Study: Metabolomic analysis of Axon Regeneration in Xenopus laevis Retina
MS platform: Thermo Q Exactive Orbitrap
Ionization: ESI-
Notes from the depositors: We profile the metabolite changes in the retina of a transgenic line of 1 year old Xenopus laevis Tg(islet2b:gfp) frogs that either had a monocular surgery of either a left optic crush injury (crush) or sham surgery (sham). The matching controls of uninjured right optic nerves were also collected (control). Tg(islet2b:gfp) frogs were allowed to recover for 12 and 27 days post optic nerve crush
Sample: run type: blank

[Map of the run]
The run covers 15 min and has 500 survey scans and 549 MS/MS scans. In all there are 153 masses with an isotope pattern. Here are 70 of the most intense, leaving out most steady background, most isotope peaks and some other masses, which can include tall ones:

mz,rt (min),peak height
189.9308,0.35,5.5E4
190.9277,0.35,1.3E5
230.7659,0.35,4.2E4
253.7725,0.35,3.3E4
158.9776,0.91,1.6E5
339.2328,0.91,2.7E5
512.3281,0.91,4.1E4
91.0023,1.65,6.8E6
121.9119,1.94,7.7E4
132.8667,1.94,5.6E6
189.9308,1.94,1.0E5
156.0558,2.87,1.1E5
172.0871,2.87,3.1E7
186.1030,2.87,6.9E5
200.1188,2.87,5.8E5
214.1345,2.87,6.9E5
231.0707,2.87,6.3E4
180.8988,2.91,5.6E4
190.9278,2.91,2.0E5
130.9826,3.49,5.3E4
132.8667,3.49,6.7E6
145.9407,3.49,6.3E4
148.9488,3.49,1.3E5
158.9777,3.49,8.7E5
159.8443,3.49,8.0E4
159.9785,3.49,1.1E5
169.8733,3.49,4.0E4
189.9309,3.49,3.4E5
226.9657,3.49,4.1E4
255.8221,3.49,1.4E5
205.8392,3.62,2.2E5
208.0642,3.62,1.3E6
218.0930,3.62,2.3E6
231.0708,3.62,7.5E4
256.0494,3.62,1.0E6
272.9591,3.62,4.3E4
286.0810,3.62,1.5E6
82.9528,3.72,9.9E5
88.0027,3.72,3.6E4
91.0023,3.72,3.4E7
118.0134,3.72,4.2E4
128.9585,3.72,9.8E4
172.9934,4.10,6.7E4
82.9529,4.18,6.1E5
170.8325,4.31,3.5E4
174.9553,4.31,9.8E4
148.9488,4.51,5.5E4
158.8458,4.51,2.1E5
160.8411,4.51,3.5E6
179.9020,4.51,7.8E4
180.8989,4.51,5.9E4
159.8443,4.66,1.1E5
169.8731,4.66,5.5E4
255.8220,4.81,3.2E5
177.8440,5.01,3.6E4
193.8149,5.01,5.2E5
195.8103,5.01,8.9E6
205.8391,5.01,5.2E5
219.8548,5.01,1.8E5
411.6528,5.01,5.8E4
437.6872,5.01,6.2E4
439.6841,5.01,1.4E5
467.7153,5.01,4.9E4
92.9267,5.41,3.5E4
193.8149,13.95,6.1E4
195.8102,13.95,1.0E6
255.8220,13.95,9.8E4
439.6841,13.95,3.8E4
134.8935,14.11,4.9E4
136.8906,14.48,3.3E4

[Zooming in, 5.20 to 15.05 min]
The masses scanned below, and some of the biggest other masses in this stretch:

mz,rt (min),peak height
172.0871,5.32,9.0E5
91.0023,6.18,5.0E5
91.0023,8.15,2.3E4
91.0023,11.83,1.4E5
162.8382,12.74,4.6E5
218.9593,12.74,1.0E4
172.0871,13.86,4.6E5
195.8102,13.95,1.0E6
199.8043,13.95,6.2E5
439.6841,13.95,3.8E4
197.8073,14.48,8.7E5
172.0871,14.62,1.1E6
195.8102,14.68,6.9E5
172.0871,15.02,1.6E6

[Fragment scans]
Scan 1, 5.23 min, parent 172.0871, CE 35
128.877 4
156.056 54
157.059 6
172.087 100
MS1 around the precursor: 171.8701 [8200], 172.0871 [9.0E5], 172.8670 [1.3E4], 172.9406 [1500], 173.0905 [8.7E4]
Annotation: Tentative composition C10H10N3-.

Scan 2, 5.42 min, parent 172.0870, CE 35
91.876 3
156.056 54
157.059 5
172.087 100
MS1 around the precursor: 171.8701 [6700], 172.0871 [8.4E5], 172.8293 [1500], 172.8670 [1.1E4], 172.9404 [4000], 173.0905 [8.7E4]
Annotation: Tentative composition C10H10N3-.

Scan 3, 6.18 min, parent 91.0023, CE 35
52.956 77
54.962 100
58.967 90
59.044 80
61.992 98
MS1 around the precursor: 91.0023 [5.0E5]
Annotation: Reads as inorganic or metal-containing ion.

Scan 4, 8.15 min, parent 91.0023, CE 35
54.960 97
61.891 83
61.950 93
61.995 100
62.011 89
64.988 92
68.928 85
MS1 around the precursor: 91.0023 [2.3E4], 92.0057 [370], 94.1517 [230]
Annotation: Reads as inorganic or metal-containing ion.

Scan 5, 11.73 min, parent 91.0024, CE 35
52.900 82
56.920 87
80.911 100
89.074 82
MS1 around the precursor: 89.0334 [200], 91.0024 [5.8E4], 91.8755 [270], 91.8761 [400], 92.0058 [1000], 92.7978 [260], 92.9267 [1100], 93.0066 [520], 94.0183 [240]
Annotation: Reads as inorganic or metal-containing ion.

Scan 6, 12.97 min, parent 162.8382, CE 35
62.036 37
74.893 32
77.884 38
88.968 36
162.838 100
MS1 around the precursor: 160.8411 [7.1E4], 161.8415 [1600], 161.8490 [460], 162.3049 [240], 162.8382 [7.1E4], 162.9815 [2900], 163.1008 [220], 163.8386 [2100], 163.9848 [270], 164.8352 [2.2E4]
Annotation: Reads as inorganic or metal-containing ion.

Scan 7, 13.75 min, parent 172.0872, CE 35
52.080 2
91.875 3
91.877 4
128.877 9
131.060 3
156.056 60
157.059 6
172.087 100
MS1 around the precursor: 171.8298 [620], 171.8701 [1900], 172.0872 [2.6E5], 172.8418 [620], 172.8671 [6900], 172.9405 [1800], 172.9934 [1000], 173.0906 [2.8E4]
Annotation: Tentative composition C10H10N3-.

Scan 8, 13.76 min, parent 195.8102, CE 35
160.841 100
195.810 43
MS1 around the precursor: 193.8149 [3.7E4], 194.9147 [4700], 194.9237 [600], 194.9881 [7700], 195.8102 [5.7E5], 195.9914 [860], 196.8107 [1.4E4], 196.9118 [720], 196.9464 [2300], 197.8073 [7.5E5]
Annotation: Reads as inorganic or metal-containing ion.

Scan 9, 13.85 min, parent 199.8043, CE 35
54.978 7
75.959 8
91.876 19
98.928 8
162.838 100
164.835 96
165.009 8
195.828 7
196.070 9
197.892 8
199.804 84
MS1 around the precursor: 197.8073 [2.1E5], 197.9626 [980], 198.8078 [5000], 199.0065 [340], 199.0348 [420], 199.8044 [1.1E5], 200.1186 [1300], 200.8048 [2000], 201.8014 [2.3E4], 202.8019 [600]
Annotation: Reads as inorganic or metal-containing ion.

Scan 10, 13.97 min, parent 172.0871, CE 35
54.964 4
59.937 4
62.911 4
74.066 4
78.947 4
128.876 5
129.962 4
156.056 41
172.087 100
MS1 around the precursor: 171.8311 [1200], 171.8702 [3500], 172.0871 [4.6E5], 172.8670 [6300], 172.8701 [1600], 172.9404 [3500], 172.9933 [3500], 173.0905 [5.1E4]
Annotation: Tentative composition C10H10N3-. This scan alone may not settle the call.

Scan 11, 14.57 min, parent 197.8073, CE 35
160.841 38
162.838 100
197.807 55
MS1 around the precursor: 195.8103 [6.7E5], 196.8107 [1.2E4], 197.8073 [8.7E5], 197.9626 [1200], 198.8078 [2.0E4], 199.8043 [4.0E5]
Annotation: Reads as inorganic or metal-containing ion. This scan alone may not settle the call.

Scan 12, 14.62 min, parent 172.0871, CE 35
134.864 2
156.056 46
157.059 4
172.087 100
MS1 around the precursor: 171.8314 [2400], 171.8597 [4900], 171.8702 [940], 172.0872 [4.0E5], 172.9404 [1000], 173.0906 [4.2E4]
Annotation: Tentative composition C10H10N3-.

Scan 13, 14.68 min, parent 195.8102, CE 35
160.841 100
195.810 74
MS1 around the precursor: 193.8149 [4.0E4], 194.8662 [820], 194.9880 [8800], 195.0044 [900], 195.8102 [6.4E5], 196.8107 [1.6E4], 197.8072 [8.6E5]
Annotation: Reads as inorganic or metal-containing ion.

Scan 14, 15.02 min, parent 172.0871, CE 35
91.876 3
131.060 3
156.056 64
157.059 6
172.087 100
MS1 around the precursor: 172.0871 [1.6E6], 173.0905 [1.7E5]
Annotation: Tentative composition C10H10N3-.

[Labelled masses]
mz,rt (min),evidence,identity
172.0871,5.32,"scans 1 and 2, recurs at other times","tentatively C10H10N3- (perhaps background, or a peak's tail)"
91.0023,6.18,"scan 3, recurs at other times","probably an inorganic or metal-containing ion (perhaps background, or a peak's tail)"
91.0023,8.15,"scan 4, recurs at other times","probably an inorganic or metal-containing ion (perhaps background, or a peak's tail)"
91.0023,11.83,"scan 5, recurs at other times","probably an inorganic or metal-containing ion (perhaps background, or a peak's tail)"
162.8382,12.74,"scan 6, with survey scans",probably an isotope peak of 160.8411
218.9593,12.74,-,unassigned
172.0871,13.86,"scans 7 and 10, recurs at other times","tentatively C10H10N3- (perhaps background, or a peak's tail)"
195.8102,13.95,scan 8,probably an inorganic or metal-containing ion
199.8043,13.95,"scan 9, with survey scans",probably an isotope peak of 197.8073
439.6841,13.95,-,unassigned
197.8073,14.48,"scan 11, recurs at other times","probably an inorganic or metal-containing ion (perhaps background, or a peak's tail)"
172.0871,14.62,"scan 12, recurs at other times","tentatively C10H10N3- (perhaps background, or a peak's tail)"
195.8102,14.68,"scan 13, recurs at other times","probably an inorganic or metal-containing ion (perhaps background, or a peak's tail)"
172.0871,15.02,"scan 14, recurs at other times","tentatively C10H10N3- (perhaps background, or a peak's tail)"